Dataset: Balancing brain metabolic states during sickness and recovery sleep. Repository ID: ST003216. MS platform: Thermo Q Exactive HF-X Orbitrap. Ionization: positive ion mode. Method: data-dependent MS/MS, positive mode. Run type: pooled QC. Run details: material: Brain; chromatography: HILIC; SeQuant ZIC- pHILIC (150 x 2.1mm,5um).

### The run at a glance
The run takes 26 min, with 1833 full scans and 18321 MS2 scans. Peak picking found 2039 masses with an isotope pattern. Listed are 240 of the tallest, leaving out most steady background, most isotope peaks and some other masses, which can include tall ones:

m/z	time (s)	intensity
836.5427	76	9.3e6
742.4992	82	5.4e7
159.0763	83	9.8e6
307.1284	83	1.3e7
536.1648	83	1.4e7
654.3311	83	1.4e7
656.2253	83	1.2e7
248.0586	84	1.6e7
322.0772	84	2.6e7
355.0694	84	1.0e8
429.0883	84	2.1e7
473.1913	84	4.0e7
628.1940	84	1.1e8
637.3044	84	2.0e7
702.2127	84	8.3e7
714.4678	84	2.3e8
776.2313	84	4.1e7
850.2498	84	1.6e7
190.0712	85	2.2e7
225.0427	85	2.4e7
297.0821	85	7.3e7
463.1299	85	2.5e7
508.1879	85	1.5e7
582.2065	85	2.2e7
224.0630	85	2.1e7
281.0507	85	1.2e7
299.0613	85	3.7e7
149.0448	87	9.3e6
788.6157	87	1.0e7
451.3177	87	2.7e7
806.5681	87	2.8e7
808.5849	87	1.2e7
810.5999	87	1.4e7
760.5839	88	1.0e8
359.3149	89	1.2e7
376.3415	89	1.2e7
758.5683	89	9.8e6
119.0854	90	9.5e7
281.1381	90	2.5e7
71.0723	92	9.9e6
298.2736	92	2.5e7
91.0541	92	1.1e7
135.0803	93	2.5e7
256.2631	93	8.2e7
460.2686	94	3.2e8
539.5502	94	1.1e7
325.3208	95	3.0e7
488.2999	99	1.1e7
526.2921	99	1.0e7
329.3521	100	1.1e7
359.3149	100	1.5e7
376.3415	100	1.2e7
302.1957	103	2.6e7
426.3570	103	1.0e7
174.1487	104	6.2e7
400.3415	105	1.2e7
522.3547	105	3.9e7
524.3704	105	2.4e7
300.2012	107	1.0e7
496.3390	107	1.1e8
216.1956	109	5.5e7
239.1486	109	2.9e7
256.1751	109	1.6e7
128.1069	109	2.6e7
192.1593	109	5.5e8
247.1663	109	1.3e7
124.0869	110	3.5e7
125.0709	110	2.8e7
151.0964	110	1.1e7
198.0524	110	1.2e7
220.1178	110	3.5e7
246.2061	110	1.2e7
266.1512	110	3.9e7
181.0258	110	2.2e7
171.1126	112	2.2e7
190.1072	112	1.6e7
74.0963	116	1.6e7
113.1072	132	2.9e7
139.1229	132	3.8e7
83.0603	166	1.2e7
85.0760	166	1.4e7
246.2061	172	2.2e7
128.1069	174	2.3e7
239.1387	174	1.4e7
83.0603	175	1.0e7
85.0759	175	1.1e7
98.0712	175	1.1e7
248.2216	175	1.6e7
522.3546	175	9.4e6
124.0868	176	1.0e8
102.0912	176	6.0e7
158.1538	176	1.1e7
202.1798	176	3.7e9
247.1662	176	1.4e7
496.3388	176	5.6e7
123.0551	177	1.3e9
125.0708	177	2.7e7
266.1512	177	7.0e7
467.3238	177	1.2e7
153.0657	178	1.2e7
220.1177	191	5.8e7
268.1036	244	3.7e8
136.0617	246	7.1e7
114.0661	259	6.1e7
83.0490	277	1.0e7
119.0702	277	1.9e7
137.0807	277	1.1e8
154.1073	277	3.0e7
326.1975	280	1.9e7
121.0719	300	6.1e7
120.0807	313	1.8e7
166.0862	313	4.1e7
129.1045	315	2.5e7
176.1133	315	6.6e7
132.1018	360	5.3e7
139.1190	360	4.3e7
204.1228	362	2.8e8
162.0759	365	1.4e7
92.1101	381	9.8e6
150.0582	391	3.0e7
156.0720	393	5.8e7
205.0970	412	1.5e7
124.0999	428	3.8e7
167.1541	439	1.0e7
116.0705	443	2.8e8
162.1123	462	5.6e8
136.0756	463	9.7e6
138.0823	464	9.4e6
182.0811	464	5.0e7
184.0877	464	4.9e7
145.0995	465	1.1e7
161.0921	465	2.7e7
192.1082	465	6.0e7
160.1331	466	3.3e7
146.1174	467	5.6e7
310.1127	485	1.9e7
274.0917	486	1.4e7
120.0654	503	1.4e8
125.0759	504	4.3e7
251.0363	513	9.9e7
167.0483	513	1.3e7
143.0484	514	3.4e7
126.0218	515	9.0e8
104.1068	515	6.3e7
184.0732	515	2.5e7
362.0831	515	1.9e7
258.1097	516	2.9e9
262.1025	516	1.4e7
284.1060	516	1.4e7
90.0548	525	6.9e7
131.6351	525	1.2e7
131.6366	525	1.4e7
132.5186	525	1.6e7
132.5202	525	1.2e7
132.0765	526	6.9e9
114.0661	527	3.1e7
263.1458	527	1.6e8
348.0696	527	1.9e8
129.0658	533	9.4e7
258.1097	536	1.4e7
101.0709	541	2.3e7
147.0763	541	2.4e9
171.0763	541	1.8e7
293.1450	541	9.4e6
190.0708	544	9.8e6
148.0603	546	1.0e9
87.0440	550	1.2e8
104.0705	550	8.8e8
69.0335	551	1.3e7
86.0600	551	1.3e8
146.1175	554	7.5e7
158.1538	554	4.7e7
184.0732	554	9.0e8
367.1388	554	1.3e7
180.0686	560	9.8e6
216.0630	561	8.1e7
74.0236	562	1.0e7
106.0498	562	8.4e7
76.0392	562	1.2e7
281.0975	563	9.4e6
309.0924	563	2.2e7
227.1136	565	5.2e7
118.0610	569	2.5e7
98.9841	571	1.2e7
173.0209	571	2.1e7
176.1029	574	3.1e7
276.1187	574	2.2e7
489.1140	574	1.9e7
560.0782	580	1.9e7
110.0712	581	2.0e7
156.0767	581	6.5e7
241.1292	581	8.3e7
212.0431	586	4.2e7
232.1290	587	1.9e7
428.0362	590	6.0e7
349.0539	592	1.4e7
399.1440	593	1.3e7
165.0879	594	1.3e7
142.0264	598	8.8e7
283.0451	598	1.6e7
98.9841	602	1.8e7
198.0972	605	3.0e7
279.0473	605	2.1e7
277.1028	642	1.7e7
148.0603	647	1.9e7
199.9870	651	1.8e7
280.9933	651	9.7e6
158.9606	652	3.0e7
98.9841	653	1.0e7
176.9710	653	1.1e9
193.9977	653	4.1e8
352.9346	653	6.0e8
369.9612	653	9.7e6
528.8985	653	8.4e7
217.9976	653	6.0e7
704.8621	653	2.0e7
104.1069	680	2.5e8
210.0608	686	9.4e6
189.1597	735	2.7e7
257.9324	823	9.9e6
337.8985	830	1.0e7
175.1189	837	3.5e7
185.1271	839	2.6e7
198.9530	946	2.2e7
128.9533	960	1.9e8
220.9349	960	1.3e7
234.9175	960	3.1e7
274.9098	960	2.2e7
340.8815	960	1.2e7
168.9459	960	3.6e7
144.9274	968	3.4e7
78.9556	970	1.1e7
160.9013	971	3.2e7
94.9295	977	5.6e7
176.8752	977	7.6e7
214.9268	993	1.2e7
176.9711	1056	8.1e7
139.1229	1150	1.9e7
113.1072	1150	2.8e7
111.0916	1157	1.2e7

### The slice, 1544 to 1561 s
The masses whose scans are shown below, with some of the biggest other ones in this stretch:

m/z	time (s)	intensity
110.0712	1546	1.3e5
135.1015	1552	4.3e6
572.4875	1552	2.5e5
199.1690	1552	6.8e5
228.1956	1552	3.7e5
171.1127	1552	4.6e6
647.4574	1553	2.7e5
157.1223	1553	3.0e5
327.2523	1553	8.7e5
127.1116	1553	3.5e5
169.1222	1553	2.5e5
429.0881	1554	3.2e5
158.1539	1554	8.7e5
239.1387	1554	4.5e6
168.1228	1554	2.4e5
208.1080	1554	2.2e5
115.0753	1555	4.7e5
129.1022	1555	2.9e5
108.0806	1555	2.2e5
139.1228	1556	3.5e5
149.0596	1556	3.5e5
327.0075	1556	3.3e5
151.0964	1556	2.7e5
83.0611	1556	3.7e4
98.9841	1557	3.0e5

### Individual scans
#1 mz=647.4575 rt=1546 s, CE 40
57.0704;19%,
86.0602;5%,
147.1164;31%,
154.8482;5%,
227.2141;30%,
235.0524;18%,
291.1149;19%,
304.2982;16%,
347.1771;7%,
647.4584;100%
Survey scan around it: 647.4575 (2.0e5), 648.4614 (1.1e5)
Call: Ion formula C42H64O3P+; adduct and structure open. Confidence 0.98. Class: Benzene and substituted derivatives.
Peak formulas, by exact mass: 57.0704 = C4H9+ | 147.1164 = C11H15+ | 235.0524 = C12H12O3P+ | 291.1149 = C16H20O3P+ | 347.1771 = C20H28O3P+ | 647.4584 = C42H64O3P+ precursor

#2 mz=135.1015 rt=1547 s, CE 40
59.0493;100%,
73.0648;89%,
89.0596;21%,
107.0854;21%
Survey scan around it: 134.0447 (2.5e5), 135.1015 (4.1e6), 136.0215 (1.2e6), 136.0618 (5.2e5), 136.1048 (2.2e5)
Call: Tentatively Diglyme, COCCOCCOC (C6H14O3, [M+H]+). Confidence 0.54. Class: Organooxygen compounds.
Peak formulas, by exact mass: 59.0493 = C3H7O+ loss of C3H8O2 | 73.0648 = C4H9O+ loss of C2H6O2 | 89.0596 = C4H9O2+ loss of C2H6O
Candidates for C6H14O3 [M+H]+, with the chance of each: Diglyme, COCCOCCOC 0.54 | 1,2,6-Hexanetriol, OCCCCC(O)CO 0.07 | none of these 0.39

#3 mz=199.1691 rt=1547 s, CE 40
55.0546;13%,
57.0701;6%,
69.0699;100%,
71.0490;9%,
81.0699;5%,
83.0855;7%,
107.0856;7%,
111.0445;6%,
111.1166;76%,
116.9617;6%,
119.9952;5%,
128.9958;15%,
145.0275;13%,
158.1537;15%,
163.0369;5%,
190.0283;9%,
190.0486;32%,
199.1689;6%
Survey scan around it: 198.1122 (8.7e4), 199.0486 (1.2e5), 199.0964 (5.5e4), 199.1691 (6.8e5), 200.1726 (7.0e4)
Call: Ion formula C12H23O2+; adduct and structure open. Confidence 1.00.
Peak formulas, by exact mass: 55.0546 = C4H7+ | 57.0701 = C4H9+ | 69.0699 = C5H9+ | 71.0490 = C4H7O+ | 81.0699 = C6H9+ | 83.0855 = C6H11+ | 107.0856 = C8H11+ | 111.1166 = C8H15+ loss of C4H8O2 | 199.1689 = C12H23O2+ precursor

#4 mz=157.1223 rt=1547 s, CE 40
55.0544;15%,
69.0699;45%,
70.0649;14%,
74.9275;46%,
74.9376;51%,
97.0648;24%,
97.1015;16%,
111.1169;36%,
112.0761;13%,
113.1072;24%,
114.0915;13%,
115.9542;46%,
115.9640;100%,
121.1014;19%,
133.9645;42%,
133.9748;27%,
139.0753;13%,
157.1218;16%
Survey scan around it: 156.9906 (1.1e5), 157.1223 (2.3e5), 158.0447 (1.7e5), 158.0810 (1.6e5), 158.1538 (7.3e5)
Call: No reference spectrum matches. No formula scored well. Neutral losses: CH2O2 to 111.1169. Fragments with one fitting formula: 114.0915 C6H12NO+, 113.1072 C6H13N2+, 112.0761 C6H10NO+, 111.1169 C8H15+, 97.1015 C7H13+, 97.0648 C6H9O+, 69.0699 C5H9+, 55.0544 C4H7+. The spectrum may be mixed.

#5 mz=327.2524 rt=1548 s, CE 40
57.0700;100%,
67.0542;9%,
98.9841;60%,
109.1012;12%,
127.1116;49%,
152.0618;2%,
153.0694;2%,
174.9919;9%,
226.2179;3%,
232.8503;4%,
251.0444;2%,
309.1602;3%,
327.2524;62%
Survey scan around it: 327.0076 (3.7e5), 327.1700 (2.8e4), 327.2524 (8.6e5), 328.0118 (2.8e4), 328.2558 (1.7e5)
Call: Ion formula C19H35O4+; adduct and structure open. May be an in-source fragment. Confidence 0.98.
Peak formulas, by exact mass: 57.0700 = C4H9+ | 67.0542 = C5H7+ | 109.1012 = C8H13+ | 127.1116 = C8H15O+ | 327.2524 = C19H35O4+ precursor

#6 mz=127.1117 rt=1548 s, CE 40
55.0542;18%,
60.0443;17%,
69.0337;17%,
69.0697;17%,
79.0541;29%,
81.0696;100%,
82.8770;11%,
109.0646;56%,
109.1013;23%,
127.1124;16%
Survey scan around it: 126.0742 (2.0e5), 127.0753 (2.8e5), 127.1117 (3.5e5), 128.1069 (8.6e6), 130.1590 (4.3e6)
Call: Likely formula C8H14O ([M+H]+, ion C8H15O+). Confidence 0.88. The spectrum may be mixed.
Peak formulas, by exact mass: 55.0542 = C4H7+ loss of C4H8O | 69.0337 = C4H5O+ loss of C4H10 | 69.0697 = C5H9+ loss of C3H6O | 79.0541 = C6H7+ | 81.0696 = C6H9+ loss of C2H6O | 109.1013 = C8H13+ loss of H2O | 127.1124 = C8H15O+ precursor

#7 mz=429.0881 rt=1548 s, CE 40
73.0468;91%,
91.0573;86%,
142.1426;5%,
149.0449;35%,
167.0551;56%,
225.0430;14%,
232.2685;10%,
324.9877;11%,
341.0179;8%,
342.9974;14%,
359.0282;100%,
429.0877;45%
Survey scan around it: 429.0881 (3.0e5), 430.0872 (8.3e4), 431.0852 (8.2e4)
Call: Reads as siloxane background ion. Confidence 0.95.

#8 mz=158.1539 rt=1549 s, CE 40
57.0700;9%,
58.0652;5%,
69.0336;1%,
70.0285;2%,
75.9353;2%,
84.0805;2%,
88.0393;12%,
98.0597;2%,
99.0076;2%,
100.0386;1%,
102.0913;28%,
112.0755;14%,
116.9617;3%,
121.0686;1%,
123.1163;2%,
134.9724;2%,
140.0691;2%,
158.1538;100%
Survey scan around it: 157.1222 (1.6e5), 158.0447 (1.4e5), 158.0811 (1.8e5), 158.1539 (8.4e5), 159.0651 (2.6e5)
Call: Likely formula C9H19NO ([M+H]+, ion C9H20NO+). Confidence 0.92.
Peak formulas, by exact mass: 57.0700 = C4H9+ | 58.0652 = C3H8N+ | 69.0336 = C4H5O+ | 84.0805 = C5H10N+ loss of C4H10O | 102.0913 = C5H12NO+ loss of C4H8 | 123.1163 = C9H15+ loss of H2O + NH3 | 158.1538 = C9H20NO+ precursor

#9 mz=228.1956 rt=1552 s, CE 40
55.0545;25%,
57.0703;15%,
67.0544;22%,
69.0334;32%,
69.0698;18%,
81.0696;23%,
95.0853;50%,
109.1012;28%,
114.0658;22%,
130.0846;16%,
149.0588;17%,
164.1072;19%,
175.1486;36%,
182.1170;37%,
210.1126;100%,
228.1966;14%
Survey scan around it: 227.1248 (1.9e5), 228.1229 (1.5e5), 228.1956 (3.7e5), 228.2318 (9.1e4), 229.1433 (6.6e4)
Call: Ion formula C13H26NO2+; adduct and structure open. Confidence 1.00.
Peak formulas, by exact mass: 55.0545 = C4H7+ | 57.0703 = C4H9+ | 67.0544 = C5H7+ | 69.0334 = C4H5O+ | 69.0698 = C5H9+ | 81.0696 = C6H9+ | 95.0853 = C7H11+ | 109.1012 = C8H13+ | 175.1486 = C13H19+ loss of 2 H2O + NH3 | 228.1966 = C13H26NO2+ precursor

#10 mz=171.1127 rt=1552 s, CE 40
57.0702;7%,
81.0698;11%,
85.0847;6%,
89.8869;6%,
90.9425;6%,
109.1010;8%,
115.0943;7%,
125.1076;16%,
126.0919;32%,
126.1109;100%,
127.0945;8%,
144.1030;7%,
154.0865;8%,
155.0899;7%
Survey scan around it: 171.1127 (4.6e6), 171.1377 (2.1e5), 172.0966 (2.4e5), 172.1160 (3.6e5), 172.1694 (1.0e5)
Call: Likely formula C8H14N2O2 ([M+H]+, ion C8H15N2O2+). Much of the strong signal is not assigned to this ion.

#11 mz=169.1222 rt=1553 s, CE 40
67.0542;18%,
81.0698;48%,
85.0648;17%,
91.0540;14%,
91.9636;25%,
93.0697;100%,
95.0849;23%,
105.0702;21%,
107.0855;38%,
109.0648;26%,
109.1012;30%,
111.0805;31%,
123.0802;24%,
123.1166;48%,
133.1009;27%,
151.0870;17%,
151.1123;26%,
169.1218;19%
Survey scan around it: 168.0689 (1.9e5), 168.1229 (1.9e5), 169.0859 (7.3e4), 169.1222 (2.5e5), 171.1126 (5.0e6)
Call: Likely formula C10H16O2 ([M+H]+, ion C10H17O2+). Confidence 0.98. Class: Lactones.
Peak formulas, by exact mass: 67.0542 = C5H7+ | 81.0698 = C6H9+ loss of C4H8O2 | 85.0648 = C5H9O+ loss of C5H8O | 91.0540 = C7H7+ | 93.0697 = C7H9+ loss of C3H8O2 | 95.0849 = C7H11+ loss of C3H6O2 | 105.0702 = C8H9+ | 107.0855 = C8H11+ loss of C2H6O2 | 109.0648 = C7H9O+ loss of C3H8O | 109.1012 = C8H13+ loss of C2H4O2 | 111.0805 = C7H11O+ loss of C3H6O | 123.0802 = C8H11O+ loss of C2H6O | 123.1166 = C9H15+ loss of CH2O2 | 133.1009 = C10H13+ loss of 2 H2O | 151.1123 = C10H15O+ loss of H2O | 169.1218 = C10H17O2+ precursor

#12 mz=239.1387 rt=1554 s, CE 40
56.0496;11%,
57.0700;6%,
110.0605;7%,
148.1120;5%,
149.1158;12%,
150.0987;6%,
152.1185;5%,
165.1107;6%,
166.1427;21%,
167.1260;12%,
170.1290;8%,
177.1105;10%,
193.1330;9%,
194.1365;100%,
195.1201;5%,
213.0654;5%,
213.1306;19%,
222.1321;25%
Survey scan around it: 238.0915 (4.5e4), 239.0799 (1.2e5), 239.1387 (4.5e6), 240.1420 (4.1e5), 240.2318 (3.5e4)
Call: Ion formula C12H19N2O3+; adduct and structure open. Another ion of the same compound would help confirm this. Much of the strong signal is not assigned to this ion.

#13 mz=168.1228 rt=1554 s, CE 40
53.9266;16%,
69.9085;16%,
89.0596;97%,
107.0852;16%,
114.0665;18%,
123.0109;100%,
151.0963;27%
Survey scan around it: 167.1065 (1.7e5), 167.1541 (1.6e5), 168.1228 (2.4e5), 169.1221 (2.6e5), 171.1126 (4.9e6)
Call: Ion formula probably C6H18NO4+.

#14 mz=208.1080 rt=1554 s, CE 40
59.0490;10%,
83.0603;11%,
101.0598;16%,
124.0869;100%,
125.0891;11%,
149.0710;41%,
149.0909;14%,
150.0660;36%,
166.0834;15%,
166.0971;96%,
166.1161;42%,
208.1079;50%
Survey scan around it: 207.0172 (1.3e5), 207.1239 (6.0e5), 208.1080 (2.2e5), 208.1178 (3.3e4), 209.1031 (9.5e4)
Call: Ion formula C10H14N3O2+; adduct and structure open. Confidence 0.99.
Peak formulas, by exact mass: 59.0490 = C3H7O+ | 83.0603 = C4H7N2+ | 101.0598 = C5H9O2+ | 124.0869 = C6H10N3+ loss of C4H4O2 | 149.0710 = C8H9N2O+ loss of C2H5NO | 150.0660 = C7H8N3O+ loss of C3H6O | 166.0971 = C8H12N3O+ loss of C2H2O | 208.1079 = C10H14N3O2+ precursor

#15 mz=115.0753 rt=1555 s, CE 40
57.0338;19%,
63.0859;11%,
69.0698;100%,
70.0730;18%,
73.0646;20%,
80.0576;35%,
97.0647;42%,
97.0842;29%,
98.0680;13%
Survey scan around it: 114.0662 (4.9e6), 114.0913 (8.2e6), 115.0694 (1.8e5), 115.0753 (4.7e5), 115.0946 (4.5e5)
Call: Likely formula C6H10O2 ([M+H]+, ion C6H11O2+). Confidence 0.99. Class: Lactones.
Peak formulas, by exact mass: 57.0338 = C3H5O+ loss of C3H6O | 69.0698 = C5H9+ loss of CH2O2 | 73.0646 = C4H9O+ loss of C2H2O | 97.0647 = C6H9O+ loss of H2O
Candidates for C6H10O2 [M+H]+, with the chance of each: Caprolactone, O=C1CCCCCO1 0.26 | Hexane-2,5-dione, CC(=O)CCC(C)=O 0.04 | Gamma-Caprolactone, CCC1CCC(=O)O1 0.04 | 3,4-hexanedione, CCC(=O)C(=O)CC 0.04 | none of these 0.62

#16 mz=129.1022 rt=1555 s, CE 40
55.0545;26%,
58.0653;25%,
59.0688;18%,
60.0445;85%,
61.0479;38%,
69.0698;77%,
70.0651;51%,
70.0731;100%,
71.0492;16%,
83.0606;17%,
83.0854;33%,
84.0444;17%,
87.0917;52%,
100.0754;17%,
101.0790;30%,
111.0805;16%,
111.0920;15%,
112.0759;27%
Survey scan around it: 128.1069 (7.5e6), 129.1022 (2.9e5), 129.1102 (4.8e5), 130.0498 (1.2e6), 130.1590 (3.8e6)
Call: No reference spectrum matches. No formula scored well. Neutral losses: C2H2O to 87.0917. Fragments with one fitting formula: 112.0759 C6H10NO+, 111.0920 C6H11N2+, 100.0754 C5H10NO+, 87.0917 C4H11N2+, 84.0444 C4H6NO+, 83.0854 C6H11+, 83.0606 C4H7N2+, 71.0492 C4H7O+, 70.0651 C4H8N+, 69.0698 C5H9+, 60.0445 C2H6NO+, 58.0653 C3H8N+, 55.0545 C4H7+. Possible markers: 84.0444 (glutamate or glutamine fragment), 70.0651 (proline immonium). The spectrum may be mixed.

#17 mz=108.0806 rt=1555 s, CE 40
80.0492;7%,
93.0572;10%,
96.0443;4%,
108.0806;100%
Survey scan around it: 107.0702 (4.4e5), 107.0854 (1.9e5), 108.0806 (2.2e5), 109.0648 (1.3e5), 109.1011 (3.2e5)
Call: Likely formula C7H9N ([M+H]+, ion C7H10N+). Confidence 0.87.
Peak formulas, by exact mass: 80.0492 = C5H6N+ loss of C2H4 | 93.0572 = C6H7N+• | 108.0806 = C7H10N+ precursor
Candidates for C7H9N [M+H]+, with the chance of each: 3-ethylpyridine, CCc1cccnc1 0.22 | 2-ethylpyridine, CCc1ccccn1 0.10 | 4-Methylaniline, Cc1ccc(N)cc1 0.05 | 4-ethylpyridine, CCc1ccncc1 0.04 | o-Toluidine, Cc1ccccc1N 0.03 | none of these 0.56

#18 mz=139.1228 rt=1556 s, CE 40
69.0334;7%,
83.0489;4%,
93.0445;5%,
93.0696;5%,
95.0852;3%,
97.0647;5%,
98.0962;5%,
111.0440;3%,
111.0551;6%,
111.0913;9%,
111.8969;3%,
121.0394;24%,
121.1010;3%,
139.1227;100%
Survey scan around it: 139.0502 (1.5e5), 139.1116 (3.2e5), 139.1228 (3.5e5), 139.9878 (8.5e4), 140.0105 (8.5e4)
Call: Ion formula C8H15N2+; adduct and structure open. The spectrum may be mixed.

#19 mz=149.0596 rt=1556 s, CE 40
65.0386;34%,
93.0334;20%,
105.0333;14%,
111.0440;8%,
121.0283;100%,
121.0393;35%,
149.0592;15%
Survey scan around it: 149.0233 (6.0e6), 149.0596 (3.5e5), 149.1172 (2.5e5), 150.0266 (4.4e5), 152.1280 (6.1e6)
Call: Ion formula C9H9O2+; adduct and structure open. Confidence 1.00.
Peak formulas, by exact mass: 65.0386 = C5H5+ loss of C4H4O2 | 93.0334 = C6H5O+ loss of C3H4O | 105.0333 = C7H5O+ loss of C2H4O | 111.0440 = C6H7O2+ loss of C3H2 | 121.0283 = C7H5O2+ loss of C2H4 | 149.0592 = C9H9O2+ precursor
Candidates for C9H10O3 [M+H-H2O]+, with the chance of each: Ethyl salicylate, CCOC(=O)c1ccccc1O 0.20 | 2-Ethoxybenzoic acid, CCOc1ccccc1C(=O)O 0.03 | none of these 0.77

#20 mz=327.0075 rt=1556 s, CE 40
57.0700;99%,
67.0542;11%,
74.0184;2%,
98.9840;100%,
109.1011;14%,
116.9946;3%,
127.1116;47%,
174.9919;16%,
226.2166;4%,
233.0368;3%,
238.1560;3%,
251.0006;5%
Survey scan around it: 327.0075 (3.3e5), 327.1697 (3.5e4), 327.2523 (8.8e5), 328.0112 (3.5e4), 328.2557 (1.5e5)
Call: Ion formula probably C9H19Cl3O4P+. Confidence 0.62. The spectrum may be mixed.
Peak formulas, by exact mass: 57.0700 = C4H9+ | 67.0542 = C5H7+ | 109.1011 = C8H13+ | 127.1116 = C8H15O+

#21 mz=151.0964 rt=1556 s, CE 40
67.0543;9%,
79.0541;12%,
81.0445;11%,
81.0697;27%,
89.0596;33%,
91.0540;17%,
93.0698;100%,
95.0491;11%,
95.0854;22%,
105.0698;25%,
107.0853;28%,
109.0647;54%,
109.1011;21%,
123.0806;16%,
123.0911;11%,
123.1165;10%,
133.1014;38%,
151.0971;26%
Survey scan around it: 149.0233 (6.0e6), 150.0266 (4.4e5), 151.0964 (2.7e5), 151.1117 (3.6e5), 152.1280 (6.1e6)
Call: Likely formula C6H14O4 ([M+H]+, ion C6H15O4+). Much of the strong signal is not assigned to this ion. The spectrum may be mixed.

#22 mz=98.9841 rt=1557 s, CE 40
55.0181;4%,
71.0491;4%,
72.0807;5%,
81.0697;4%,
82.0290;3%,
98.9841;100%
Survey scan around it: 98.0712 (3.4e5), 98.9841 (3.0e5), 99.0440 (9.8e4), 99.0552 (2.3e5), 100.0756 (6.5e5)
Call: Ion formula probably C2H4KO2+. May be an in-source fragment. The spectrum may be mixed.

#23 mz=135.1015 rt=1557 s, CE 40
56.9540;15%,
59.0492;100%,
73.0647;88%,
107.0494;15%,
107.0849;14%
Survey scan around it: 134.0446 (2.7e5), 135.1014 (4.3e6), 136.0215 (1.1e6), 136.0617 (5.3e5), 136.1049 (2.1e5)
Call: Likely formula C6H14O3 ([M+H]+, ion C6H15O3+). Confidence 0.78. Class: Organooxygen compounds.
Peak formulas, by exact mass: 59.0492 = C3H7O+ loss of C3H8O2 | 73.0647 = C4H9O+ loss of C2H6O2
Candidates for C6H14O3 [M+H]+, with the chance of each: Diglyme, COCCOCCOC 0.37 | 1,2,6-Hexanetriol, OCCCCC(O)CO 0.27 | 1-(1-methoxypropoxy)ethanol, CCC(OC)OC(C)O 0.05 | none of these 0.31

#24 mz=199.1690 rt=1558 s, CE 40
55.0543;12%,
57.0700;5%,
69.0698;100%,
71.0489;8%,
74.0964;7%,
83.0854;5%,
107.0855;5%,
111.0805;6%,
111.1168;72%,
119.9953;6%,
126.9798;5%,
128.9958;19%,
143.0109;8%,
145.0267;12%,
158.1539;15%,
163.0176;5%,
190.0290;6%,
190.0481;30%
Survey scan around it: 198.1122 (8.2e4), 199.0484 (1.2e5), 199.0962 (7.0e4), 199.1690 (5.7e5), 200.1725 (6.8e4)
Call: Ion formula C12H23O2+; adduct and structure open. Confidence 1.00.
Peak formulas, by exact mass: 55.0543 = C4H7+ | 57.0700 = C4H9+ | 69.0698 = C5H9+ | 71.0489 = C4H7O+ | 83.0854 = C6H11+ | 107.0855 = C8H11+ | 111.0805 = C7H11O+ loss of C5H12O | 111.1168 = C8H15+ loss of C4H8O2

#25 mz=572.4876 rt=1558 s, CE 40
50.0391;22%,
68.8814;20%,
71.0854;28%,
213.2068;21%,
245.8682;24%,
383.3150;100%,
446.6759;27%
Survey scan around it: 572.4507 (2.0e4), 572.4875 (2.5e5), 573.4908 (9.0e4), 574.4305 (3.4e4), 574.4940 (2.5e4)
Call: Lipid: TG 30:0 (C33H62O6, [M+NH4]+).
Peak formulas, by exact mass: 71.0854 = C5H11+ | 383.3150 = C23H43O4+

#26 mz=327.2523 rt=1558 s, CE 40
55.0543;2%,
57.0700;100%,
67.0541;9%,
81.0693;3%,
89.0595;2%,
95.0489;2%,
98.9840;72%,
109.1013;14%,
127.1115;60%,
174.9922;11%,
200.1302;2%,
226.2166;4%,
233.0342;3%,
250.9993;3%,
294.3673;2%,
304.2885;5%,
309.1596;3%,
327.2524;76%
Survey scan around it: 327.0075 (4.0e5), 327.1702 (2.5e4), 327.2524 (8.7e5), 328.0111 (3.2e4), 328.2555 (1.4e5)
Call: Ion formula C19H35O4+; adduct and structure open. May be an in-source fragment. Confidence 0.98.
Peak formulas, by exact mass: 57.0700 = C4H9+ | 67.0541 = C5H7+ | 109.1013 = C8H13+ | 127.1115 = C8H15O+ | 327.2524 = C19H35O4+ precursor

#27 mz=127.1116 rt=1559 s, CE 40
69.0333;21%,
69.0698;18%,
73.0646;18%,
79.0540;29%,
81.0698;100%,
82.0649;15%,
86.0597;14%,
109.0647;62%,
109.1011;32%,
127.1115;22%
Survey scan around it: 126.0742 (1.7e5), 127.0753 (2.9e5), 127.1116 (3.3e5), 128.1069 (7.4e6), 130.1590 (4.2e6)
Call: Ion formula C8H15O+; adduct and structure open. May be an in-source fragment. Confidence 1.00.
Peak formulas, by exact mass: 69.0333 = C4H5O+ loss of C4H10 | 69.0698 = C5H9+ loss of C3H6O | 73.0646 = C4H9O+ loss of C4H6 | 79.0540 = C6H7+ | 81.0698 = C6H9+ loss of C2H6O | 109.1011 = C8H13+ loss of H2O | 127.1115 = C8H15O+ precursor

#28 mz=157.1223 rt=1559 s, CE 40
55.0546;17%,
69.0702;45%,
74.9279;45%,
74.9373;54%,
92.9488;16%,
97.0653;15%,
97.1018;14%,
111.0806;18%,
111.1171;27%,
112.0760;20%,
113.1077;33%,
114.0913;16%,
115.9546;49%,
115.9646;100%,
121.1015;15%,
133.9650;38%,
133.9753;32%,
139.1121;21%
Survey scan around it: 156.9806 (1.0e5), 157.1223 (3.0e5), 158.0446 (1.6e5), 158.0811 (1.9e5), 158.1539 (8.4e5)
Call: Likely formula C9H16O2 ([M+H]+, ion C9H17O2+). Much of the strong signal is not assigned to this ion. The spectrum may be mixed.

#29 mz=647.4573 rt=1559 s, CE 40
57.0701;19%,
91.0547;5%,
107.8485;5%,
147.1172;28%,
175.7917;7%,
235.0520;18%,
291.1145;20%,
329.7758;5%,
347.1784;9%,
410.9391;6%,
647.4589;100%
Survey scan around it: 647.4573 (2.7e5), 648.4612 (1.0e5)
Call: Likely formula C42H63O3P ([M+H]+, ion C42H64O3P+). Confidence 0.92. Class: Benzene and substituted derivatives.
Peak formulas, by exact mass: 57.0701 = C4H9+ | 91.0547 = C7H7+ | 147.1172 = C11H15+ | 235.0520 = C12H12O3P+ | 291.1145 = C16H20O3P+ | 347.1784 = C27H23+ | 647.4589 = C42H64O3P+ precursor

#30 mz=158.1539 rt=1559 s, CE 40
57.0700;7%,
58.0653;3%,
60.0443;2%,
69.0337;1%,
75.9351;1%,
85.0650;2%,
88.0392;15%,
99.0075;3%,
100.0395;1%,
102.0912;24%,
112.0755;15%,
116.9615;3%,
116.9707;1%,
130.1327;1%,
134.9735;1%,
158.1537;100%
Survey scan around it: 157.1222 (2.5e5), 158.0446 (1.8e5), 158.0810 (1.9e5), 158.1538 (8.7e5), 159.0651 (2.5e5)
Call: Likely formula C9H19NO ([M+H]+, ion C9H20NO+).

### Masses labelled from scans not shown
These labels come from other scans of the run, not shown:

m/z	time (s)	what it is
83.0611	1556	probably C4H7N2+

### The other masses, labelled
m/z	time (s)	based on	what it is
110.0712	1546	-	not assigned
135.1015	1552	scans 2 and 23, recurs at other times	tentatively Diglyme, C6H14O3 [M+H]+, usually a lab contaminant (perhaps background, or a peak's tail)
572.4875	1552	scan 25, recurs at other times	TG 30:0, C33H62O6 [M+NH4]+ (perhaps background, or a peak's tail)
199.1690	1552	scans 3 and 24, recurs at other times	C12H23O2+ (perhaps background, or a peak's tail)
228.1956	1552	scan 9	C13H26NO2+
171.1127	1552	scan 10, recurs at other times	probably C8H14N2O2 [M+H]+ (the spectrum may be mixed) (perhaps background, or a peak's tail)
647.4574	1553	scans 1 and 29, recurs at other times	probably C42H63O3P [M+H]+ (perhaps background, or a peak's tail)
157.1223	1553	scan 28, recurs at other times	probably C9H16O2 [M+H]+ (the spectrum may be mixed) (perhaps background, or a peak's tail)
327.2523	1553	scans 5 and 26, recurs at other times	probably C19H35O4+ (perhaps background, or a peak's tail)
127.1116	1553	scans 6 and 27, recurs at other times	probably C8H14O [M+H]+ (the spectrum may be mixed) (perhaps background, or a peak's tail)
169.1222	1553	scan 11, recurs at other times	probably C10H16O2 [M+H]+ (perhaps background, or a peak's tail)
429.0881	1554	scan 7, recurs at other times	probably a siloxane background ion (perhaps background, or a peak's tail)
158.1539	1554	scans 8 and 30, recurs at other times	probably C9H19NO [M+H]+ (perhaps background, or a peak's tail)
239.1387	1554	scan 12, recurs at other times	probably C12H19N2O3+ (the spectrum may be mixed) (perhaps background, or a peak's tail)
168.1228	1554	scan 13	tentatively C6H18NO4+
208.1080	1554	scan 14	C10H14N3O2+
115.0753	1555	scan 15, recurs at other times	probably C6H10O2 [M+H]+ (perhaps background, or a peak's tail)
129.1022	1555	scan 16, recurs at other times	not assigned (perhaps background, or a peak's tail)
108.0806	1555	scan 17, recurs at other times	probably C7H9N [M+H]+ (perhaps background, or a peak's tail)
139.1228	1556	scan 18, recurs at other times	probably C8H15N2+ (the spectrum may be mixed) (perhaps background, or a peak's tail)
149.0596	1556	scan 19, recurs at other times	C9H9O2+ (perhaps background, or a peak's tail)
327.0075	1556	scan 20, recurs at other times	tentatively C9H19Cl3O4P+ (the spectrum may be mixed) (perhaps background, or a peak's tail)
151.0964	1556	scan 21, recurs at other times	probably C6H14O4 [M+H]+ (the spectrum may be mixed) (perhaps background, or a peak's tail)
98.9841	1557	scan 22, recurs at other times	tentatively C2H4KO2+ (the spectrum may be mixed) (perhaps background, or a peak's tail)